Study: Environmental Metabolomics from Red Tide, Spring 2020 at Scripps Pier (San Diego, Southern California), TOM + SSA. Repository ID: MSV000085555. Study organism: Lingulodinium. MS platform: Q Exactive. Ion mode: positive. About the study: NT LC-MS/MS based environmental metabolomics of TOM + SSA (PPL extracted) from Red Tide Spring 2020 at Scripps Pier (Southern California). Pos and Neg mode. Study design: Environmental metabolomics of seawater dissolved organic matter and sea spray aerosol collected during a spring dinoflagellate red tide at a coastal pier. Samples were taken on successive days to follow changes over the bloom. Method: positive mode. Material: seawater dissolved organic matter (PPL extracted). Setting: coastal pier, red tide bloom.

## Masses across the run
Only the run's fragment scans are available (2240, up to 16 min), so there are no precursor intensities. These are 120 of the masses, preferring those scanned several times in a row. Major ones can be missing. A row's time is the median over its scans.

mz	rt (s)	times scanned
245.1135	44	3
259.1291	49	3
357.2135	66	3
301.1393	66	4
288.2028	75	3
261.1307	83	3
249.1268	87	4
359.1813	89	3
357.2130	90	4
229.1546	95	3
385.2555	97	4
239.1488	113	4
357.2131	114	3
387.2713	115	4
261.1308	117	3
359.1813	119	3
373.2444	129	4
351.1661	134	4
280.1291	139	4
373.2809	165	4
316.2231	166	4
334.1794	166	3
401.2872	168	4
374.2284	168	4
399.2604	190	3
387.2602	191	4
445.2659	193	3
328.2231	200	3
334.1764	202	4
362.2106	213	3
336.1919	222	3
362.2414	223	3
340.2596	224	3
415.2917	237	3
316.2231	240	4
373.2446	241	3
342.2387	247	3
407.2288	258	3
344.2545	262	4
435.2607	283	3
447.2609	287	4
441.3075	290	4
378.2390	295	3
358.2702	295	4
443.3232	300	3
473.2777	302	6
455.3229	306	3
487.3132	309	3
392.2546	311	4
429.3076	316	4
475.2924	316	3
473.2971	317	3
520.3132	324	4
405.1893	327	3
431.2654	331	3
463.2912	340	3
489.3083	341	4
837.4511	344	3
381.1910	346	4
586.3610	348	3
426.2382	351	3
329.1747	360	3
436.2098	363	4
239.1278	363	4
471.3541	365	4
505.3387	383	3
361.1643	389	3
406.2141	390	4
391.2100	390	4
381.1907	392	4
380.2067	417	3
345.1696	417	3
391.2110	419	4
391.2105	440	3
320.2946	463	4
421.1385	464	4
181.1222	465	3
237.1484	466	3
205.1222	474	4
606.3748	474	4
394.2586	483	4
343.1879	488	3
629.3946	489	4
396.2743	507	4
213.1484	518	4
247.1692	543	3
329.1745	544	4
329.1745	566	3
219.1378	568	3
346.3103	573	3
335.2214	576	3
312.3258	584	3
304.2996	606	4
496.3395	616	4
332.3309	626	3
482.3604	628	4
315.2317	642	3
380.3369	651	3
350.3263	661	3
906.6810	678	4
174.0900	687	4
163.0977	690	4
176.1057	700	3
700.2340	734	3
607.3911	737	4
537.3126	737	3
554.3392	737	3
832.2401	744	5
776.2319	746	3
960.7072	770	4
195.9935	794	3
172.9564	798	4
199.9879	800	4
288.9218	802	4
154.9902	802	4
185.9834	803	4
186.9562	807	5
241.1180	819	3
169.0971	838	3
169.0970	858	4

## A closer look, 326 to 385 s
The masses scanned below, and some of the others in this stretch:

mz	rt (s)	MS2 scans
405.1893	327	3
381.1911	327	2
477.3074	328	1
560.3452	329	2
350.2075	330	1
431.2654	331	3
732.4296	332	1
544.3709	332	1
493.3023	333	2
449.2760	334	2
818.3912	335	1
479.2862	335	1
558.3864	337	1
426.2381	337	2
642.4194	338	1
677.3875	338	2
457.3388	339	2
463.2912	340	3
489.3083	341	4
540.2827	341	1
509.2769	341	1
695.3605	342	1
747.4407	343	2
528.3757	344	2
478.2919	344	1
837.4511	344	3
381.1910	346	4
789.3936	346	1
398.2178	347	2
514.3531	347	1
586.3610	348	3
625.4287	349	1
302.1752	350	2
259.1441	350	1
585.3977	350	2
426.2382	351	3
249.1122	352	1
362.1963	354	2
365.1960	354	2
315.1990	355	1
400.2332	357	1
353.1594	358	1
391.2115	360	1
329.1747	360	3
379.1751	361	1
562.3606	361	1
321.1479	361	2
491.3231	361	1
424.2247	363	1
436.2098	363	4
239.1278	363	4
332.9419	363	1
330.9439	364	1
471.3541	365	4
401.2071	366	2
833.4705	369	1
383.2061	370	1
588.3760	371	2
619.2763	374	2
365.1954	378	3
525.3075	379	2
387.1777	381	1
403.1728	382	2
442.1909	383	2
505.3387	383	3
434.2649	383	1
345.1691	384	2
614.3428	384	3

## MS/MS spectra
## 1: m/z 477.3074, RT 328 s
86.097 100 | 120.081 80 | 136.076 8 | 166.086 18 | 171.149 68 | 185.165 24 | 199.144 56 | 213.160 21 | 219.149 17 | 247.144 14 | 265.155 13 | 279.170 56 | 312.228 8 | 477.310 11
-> Likely formula C25H40N4O5 ([M+H]+, ion C25H41N4O5+). Confidence 0.99. Likely class: Polypeptides.
Peak formulas, by exact mass:
  477.310 precursor
  312.228 C16H30N3O3+
  279.170 C15H23N2O3+
  265.155 C14H21N2O3+
  247.144 C14H19N2O2+
  219.149 C13H19N2O+
  213.160 C11H21N2O2+
  199.144 C10H19N2O2+
  185.165 C10H21N2O+
  171.149 C9H19N2O+
  166.086 C9H12NO2+
  136.076 C8H10NO+
  86.097 C5H12N+

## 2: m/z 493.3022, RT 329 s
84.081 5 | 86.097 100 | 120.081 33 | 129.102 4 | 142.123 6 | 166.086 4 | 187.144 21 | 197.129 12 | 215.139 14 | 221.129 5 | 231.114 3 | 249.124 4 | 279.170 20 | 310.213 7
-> Likely formula C25H40N4O6 ([M+H]+, ion C25H41N4O6+). Confidence 0.98.
Peak formulas, by exact mass:
  310.213 C16H28N3O3+
  279.170 C15H23N2O3+
  221.129 C12H17N2O2+
  215.139 C10H19N2O3+
  197.129 C10H17N2O2+
  187.144 C9H19N2O2+
  166.086 C9H12NO2+
  142.123 C8H16NO+
  86.097 C5H12N+
  84.081 C5H10N+

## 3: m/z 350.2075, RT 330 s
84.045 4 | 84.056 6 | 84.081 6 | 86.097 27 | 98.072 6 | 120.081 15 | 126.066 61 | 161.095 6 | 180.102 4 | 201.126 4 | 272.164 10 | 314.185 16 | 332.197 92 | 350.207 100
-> Ion formula probably C18H28N3O4+. Confidence 0.65.
Peak formulas, by exact mass:
  350.207 precursor
  332.197 C18H26N3O3+ (loss of H2O)
  272.164 C17H22NO2+ (loss of CH6N2O2)
  180.102 C10H14NO2+
  126.066 C5H8N3O+
  98.072 C4H8N3+
  86.097 C5H12N+
  84.081 C5H10N+
  84.056 C3H6N3+
  84.045 C4H6NO+

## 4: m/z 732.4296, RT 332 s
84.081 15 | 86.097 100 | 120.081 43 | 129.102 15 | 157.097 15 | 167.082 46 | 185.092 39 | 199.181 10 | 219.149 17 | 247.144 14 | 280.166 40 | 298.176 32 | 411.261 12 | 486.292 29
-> Low-mass fragments fit 167.082 C8H11N2O2+, 157.097 C7H13N2O2+, 86.097 C5H12N+, 84.081 C5H10N+.

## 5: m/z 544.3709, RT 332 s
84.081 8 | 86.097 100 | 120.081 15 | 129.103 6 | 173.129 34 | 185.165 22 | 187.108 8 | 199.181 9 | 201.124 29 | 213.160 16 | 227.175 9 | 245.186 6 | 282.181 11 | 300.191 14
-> Ion formula probably C26H50N5O7+. This ion alone may not settle the call. Confidence 0.82.
Peak formulas, by exact mass:
  300.191 C14H26N3O4+
  282.181 C14H24N3O3+
  245.186 C12H25N2O3+
  227.175 C12H23N2O2+
  213.160 C11H21N2O2+
  201.124 C9H17N2O3+
  199.181 C11H23N2O+
  187.108 C8H15N2O3+
  185.165 C10H21N2O+
  173.129 C8H17N2O2+
  86.097 C5H12N+
  84.081 C5H10N+

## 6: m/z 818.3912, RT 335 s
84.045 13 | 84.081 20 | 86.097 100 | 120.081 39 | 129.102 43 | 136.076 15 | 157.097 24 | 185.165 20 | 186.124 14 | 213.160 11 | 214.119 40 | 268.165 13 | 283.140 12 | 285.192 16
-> Ion formula probably C42H56N7O8S+. Confidence 0.57.
Peak formulas, by exact mass:
  285.192 C13H25N4O3+
  268.165 C13H22N3O3+
  214.119 C9H16N3O3+
  213.160 C11H21N2O2+
  186.124 C8H16N3O2+
  185.165 C10H21N2O+
  157.097 C7H13N2O2+
  136.076 C8H10NO+
  86.097 C5H12N+
  84.081 C5H10N+
  84.045 C4H6NO+

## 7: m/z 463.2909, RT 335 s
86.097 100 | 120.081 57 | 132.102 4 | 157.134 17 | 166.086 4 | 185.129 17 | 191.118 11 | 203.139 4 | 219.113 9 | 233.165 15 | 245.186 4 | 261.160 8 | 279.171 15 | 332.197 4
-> Likely formula C24H38N4O5 ([M+H]+, ion C24H39N4O5+). Confidence 0.97. Likely class: Polypeptides.
Peak formulas, by exact mass:
  279.171 C15H23N2O3+
  261.160 C15H21N2O2+
  233.165 C14H21N2O+
  219.113 C12H15N2O2+
  203.139 C9H19N2O3+
  191.118 C11H15N2O+
  185.129 C9H17N2O2+
  166.086 C9H12NO2+
  157.134 C8H17N2O+
  132.102 C6H14NO2+
  86.097 C5H12N+

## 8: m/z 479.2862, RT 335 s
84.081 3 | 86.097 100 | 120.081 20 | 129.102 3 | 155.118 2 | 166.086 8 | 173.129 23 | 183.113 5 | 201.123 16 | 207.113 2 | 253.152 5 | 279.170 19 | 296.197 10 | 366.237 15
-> Likely formula C24H38N4O6 ([M+H]+, ion C24H39N4O6+). Confidence 0.95. Likely class: Polypeptides.
Peak formulas, by exact mass:
  296.197 C15H26N3O3+
  279.170 C15H23N2O3+
  201.123 C9H17N2O3+
  183.113 C9H15N2O2+
  173.129 C8H17N2O2+
  166.086 C9H12NO2+
  86.097 C5H12N+

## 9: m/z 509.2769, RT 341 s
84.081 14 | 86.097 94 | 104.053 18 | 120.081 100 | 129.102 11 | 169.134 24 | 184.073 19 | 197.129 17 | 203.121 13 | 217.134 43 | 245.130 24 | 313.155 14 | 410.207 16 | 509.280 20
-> Low-mass fragments fit 169.134 C9H17N2O+, 86.097 C5H12N+, 84.081 C5H10N+.

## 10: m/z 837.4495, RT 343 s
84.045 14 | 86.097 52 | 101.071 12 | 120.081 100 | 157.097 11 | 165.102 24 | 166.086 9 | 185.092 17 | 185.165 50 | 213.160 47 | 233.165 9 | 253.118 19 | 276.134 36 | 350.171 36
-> Low-mass fragments fit 165.102 C9H13N2O+, 157.097 C7H13N2O2+, 101.071 C4H9N2O+, 86.097 C5H12N+.

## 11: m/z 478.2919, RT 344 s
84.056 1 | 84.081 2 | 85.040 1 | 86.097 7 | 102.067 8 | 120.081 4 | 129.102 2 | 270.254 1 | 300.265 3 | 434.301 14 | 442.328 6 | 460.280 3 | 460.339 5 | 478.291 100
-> Ion formula probably C25H40N3O6+. A better scan would help confirm this. Confidence 0.65.
Peak formulas, by exact mass:
  478.291 precursor
  460.280 C25H38N3O5+ (loss of H2O)
  434.301 C24H40N3O4+ (loss of CO2)
  300.265 C16H34N3O2+
  270.254 C15H32N3O+
  102.067 C3H8N3O+
  86.097 C5H12N+
  85.040 C3H5N2O+
  84.081 C5H10N+
  84.056 C3H6N3+

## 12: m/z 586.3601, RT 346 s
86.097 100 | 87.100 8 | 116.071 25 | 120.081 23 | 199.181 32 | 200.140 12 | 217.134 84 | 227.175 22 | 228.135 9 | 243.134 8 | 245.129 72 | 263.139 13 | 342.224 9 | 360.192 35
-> Ion formula probably C31H48N5O6+. The call may need more than this one scan. Confidence 0.59.
Peak formulas, by exact mass:
  360.192 C19H26N3O4+
  263.139 C14H19N2O3+
  245.129 C14H17N2O2+
  243.134 C11H19N2O4+
  228.135 C10H18N3O3+
  227.175 C12H23N2O2+
  217.134 C13H17N2O+
  200.140 C9H18N3O2+
  199.181 C11H23N2O+
  116.071 C5H10NO2+
  86.097 C5H12N+
Ranked candidates for C31H47N5O6 [M+H]+:
  0.15 CC(C)CC(N)C(=O)N1CCCC1C(=O)NC(CC(C)C)C(=O)N1CCCC1C(=O)NC(Cc1ccccc1)C(=O)O
  0.03 CCC(C)C(NC(=O)C1CCCN1C(=O)C(N)CC(C)C)C(=O)N1CCCC1C(=O)NC(Cc1ccccc1)C(=O)O (in silico)
  0.82 not listed

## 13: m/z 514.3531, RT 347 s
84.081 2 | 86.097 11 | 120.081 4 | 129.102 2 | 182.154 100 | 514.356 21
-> Formula candidates: C31H48NO5+ 0.82. Assuming C31H48NO5+: assigned product ions: 182.154 C11H20NO+, 86.097 C5H12N+.

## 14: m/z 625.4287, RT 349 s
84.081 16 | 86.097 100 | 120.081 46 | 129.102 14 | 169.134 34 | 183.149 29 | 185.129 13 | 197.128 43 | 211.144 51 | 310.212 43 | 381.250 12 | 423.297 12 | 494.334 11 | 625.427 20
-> Likely formula C31H56N6O7 ([M+H]+, ion C31H57N6O7+). Confidence 0.77.
Peak formulas, by exact mass:
  625.427 precursor
  494.334 C25H44N5O5+
  423.297 C22H39N4O4+
  381.250 C19H33N4O4+
  310.212 C16H28N3O3+
  211.144 C11H19N2O2+
  197.128 C10H17N2O2+
  185.129 C9H17N2O2+
  183.149 C10H19N2O+
  169.134 C9H17N2O+
  86.097 C5H12N+
  84.081 C5H10N+

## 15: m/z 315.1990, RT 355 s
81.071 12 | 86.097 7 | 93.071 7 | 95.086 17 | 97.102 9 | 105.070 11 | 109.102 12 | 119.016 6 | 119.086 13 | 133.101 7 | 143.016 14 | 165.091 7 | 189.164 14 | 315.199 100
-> Low-mass fragments fit 109.102 C8H13+, 105.070 C8H9+, 97.102 C7H13+, 95.086 C7H11+, 93.071 C7H9+, 86.097 C5H12N+, 81.071 C6H9+.

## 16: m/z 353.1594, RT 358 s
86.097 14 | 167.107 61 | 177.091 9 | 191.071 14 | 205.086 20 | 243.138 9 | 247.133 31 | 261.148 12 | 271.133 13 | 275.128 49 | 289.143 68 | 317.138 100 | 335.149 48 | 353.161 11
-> C18H25O7+ fits the precursor's mass; [M+H]+ of C18H24O7. Structure not assigned.
Peak formulas, by exact mass:
  353.161 precursor
  335.149 C18H23O6+ (loss of H2O)
  317.138 C18H21O5+ (loss of 2 H2O)
  289.143 C17H21O4+ (loss of CH2O2 + H2O)
  275.128 C16H19O4+ (loss of C2H6O3)
  271.133 C17H19O3+
  261.148 C16H21O3+ (loss of C2H4O4)
  247.133 C15H19O3+
  243.138 C16H19O2+
  205.086 C12H13O3+
  191.071 C11H11O3+
  177.091 C11H13O2+
  167.107 C10H15O2+

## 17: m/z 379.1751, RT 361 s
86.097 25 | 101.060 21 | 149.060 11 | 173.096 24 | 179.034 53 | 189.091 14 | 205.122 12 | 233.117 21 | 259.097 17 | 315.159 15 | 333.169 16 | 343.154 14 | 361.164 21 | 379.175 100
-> Neutral losses: 2 H2O to 343.154, CH2O2 + H2O to 315.159, C6H10O4 to 233.117. Low-mass fragments fit 101.060 C5H9O2+, 86.097 C5H12N+.

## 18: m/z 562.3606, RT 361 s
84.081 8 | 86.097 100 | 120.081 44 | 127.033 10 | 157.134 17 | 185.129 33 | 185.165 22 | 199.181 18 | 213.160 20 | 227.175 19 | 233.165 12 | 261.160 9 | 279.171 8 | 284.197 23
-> Likely formula C29H47N5O6 ([M+H]+, ion C29H48N5O6+). Confidence 0.91.
Peak formulas, by exact mass:
  284.197 C14H26N3O3+
  279.171 C15H23N2O3+
  261.160 C15H21N2O2+
  233.165 C14H21N2O+
  227.175 C12H23N2O2+
  213.160 C11H21N2O2+
  199.181 C11H23N2O+
  185.165 C10H21N2O+
  185.129 C9H17N2O2+
  157.134 C8H17N2O+
  86.097 C5H12N+
  84.081 C5H10N+

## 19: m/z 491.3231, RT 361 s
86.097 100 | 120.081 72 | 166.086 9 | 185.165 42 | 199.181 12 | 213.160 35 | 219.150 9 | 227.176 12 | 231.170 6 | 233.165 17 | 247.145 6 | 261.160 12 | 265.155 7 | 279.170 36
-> Likely formula C26H42N4O5 ([M+H]+, ion C26H43N4O5+). Confidence 0.97. Likely class: Polypeptides.
Peak formulas, by exact mass:
  279.170 C15H23N2O3+
  265.155 C14H21N2O3+
  261.160 C15H21N2O2+
  247.145 C14H19N2O2+
  233.165 C14H21N2O+
  231.170 C11H23N2O3+
  227.176 C12H23N2O2+
  219.150 C13H19N2O+
  213.160 C11H21N2O2+
  199.181 C11H23N2O+
  185.165 C10H21N2O+
  166.086 C9H12NO2+
  86.097 C5H12N+

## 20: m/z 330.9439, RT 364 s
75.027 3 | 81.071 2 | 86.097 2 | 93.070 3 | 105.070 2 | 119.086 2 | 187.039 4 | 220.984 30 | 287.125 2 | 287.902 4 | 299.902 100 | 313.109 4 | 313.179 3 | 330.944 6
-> Likely formula C11H12Br2N2 ([M+H]+, ion C11H13Br2N2+). Confidence 0.97. Likely class: Indoles and derivatives.
Peak formulas, by exact mass:
  330.944 precursor
  299.902 C10H8Br2N+ (loss of CH5N)
  287.902 C9H8Br2N+ (loss of C2H5N)
  220.984 C10H8BrN+•

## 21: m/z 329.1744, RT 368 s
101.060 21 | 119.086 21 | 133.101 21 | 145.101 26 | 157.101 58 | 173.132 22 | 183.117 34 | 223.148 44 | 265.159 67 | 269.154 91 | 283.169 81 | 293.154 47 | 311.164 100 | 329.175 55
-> The ion is best explained as C20H25O4+.
Peak formulas, by exact mass:
  329.175 precursor
  311.164 C20H23O3+ (loss of H2O)
  293.154 C20H21O2+ (loss of 2 H2O)
  283.169 C19H23O2+ (loss of CH2O2)
  269.154 C18H21O2+ (loss of C2H4O2)
  265.159 C19H21O+ (loss of CH2O2 + H2O)
  223.148 C17H19+
  183.117 C14H15+
  173.132 C13H17+
  157.101 C12H13+
  145.101 C11H13+
  133.101 C10H13+
  119.086 C9H11+
  101.060 C5H9O2+

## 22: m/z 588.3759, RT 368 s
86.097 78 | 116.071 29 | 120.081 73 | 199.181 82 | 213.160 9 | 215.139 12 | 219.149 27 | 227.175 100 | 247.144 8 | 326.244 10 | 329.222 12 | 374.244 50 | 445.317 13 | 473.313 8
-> Likely formula C31H49N5O6 ([M+H]+, ion C31H50N5O6+). Confidence 0.98. Likely class: Polypeptides.
Peak formulas, by exact mass:
  473.313 C26H41N4O4+
  445.317 C25H41N4O3+
  374.244 C21H32N3O3+
  329.222 C20H29N2O2+
  326.244 C17H32N3O3+
  247.144 C14H19N2O2+
  227.175 C12H23N2O2+
  219.149 C13H19N2O+
  215.139 C10H19N2O3+
  213.160 C11H21N2O2+
  199.181 C11H23N2O+
  116.071 C5H10NO2+
  86.097 C5H12N+

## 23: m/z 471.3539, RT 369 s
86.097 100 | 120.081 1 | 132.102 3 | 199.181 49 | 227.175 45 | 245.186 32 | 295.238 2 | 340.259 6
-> Likely formula C24H46N4O5 ([M+H]+, ion C24H47N4O5+). Confidence 0.99.
Peak formulas, by exact mass:
  340.259 C18H34N3O3+
  245.186 C12H25N2O3+
  227.175 C12H23N2O2+
  199.181 C11H23N2O+
  86.097 C5H12N+

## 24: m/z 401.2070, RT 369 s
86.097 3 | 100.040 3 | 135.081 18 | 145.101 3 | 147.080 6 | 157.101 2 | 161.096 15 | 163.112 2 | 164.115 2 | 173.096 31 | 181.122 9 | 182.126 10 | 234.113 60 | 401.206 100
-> Likely formula C22H28N2O5 ([M+H]+, ion C22H29N2O5+). Confidence 0.85.
Peak formulas, by exact mass:
  401.206 precursor
  234.113 C13H16NO3+
  181.122 C11H17O2+
  173.096 C12H13O+
  161.096 C11H13O+
  147.080 C10H11O+
  145.101 C11H13+
  135.081 C9H11O+
  100.040 C4H6NO2+
  86.097 C5H12N+
Ranked candidates for C22H28N2O5 [M+H]+:
  0.20 CC(Cc1ccc(OCC2CNC(=O)O2)cc1)NCC(O)COc1ccccc1 (in silico)
  0.80 not listed

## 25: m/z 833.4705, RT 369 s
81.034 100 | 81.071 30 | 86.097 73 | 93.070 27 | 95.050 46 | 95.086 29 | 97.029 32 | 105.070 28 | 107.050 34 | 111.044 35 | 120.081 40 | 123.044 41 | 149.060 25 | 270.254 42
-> Low-mass fragments fit 123.044 C7H7O2+, 111.044 C6H7O2+, 107.050 C7H7O+, 105.070 C8H9+, 97.029 C5H5O2+, 95.086 C7H11+, 95.050 C6H7O+, 93.070 C7H9+, 86.097 C5H12N+, 81.034 C5H5O+.

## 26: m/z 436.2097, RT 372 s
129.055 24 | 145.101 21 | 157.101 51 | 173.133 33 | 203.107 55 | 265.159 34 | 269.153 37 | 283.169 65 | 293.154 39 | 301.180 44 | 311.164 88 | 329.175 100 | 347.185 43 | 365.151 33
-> Reads as calcium adduct ion (CaC17H36N2O8+). Confidence 0.63.

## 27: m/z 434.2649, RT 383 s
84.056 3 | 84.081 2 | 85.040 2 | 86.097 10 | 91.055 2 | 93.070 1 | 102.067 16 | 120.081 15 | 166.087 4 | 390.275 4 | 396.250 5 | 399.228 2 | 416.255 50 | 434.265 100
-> The ion is C23H36N3O5+. Confidence 0.94.
Peak formulas, by exact mass:
  434.265 precursor
  416.255 C23H34N3O4+ (loss of H2O)
  396.250 C20H34N3O5+ (loss of C3H2)
  390.275 C22H36N3O3+ (loss of CO2)
  166.087 C9H12NO2+
  102.067 C3H8N3O+
  86.097 C5H12N+
  84.056 C3H6N3+

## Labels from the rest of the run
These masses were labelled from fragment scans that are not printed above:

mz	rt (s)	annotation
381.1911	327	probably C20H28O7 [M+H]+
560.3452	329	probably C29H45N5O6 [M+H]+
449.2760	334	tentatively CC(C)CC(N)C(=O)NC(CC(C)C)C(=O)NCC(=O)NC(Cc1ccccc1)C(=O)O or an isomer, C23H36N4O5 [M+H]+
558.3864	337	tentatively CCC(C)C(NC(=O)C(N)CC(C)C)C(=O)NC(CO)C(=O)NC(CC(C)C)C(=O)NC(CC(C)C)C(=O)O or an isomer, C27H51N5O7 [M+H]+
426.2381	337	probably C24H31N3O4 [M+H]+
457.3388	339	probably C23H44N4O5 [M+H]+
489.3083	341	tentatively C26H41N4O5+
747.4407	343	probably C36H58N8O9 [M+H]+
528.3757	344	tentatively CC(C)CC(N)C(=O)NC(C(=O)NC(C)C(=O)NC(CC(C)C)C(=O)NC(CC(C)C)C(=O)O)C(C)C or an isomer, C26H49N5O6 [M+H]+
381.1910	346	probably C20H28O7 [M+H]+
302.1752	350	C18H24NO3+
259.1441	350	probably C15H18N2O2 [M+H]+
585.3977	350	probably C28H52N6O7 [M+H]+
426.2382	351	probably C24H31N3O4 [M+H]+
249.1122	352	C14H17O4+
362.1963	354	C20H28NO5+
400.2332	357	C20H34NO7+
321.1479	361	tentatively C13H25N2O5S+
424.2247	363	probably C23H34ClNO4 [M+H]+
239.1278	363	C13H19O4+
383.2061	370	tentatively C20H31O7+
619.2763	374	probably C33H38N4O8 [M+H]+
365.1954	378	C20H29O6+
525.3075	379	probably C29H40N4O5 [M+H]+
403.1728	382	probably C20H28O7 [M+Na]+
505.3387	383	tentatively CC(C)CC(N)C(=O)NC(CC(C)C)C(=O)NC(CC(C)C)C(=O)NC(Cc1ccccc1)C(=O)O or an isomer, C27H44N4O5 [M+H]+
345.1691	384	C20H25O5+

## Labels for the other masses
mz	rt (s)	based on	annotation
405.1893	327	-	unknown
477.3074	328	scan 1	probably C25H40N4O5 [M+H]+
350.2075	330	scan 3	tentatively C18H28N3O4+
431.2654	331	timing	probably [M+H-H2O]+ of the molecule that gives 449.2760 (C23H36N4O5)
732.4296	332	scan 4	unknown
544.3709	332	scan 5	tentatively C26H50N5O7+
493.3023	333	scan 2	probably C25H40N4O6 [M+H]+
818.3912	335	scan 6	tentatively C42H56N7O8S+
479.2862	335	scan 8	probably C24H38N4O6 [M+H]+
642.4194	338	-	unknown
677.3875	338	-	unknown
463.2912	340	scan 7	probably C24H38N4O5 [M+H]+
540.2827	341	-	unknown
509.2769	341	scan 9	unknown
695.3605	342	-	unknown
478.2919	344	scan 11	tentatively C25H40N3O6+
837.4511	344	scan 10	unknown
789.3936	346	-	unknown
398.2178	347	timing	probably [M+NH4]+ of the molecule that gives 381.1910 (C20H28O7)
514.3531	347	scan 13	unknown
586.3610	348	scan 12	tentatively C31H48N5O6+
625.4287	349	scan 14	probably C31H56N6O7 [M+H]+
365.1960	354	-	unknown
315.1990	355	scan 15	unknown
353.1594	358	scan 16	probably C18H24O7 [M+H]+
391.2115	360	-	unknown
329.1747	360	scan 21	C20H25O4+
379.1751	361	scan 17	unknown
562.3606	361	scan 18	probably C29H47N5O6 [M+H]+
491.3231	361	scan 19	probably C26H42N4O5 [M+H]+
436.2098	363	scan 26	probably a calcium adduct ion
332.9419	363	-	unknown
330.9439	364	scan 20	probably C11H12Br2N2 [M+H]+
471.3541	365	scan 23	probably C24H46N4O5 [M+H]+
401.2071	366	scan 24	probably C22H28N2O5 [M+H]+
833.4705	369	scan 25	unknown
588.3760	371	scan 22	probably C31H49N5O6 [M+H]+
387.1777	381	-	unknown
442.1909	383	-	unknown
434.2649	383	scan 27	C23H36N3O5+
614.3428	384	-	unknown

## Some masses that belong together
- At 334 s, 2 masses probably come from one molecule, tentatively CC(C)CC(N)C(=O)NC(CC(C)C)C(=O)NCC(=O)NC(Cc1ccccc1)C(=O)O or an isomer (C23H36N4O5): 449.2760 [M+H]+ and 431.2654 [M+H-H2O]+.
- At 346 s, 2 masses probably come from one molecule, C20H28O7: 381.1910 [M+H]+ and 398.2178 [M+NH4]+.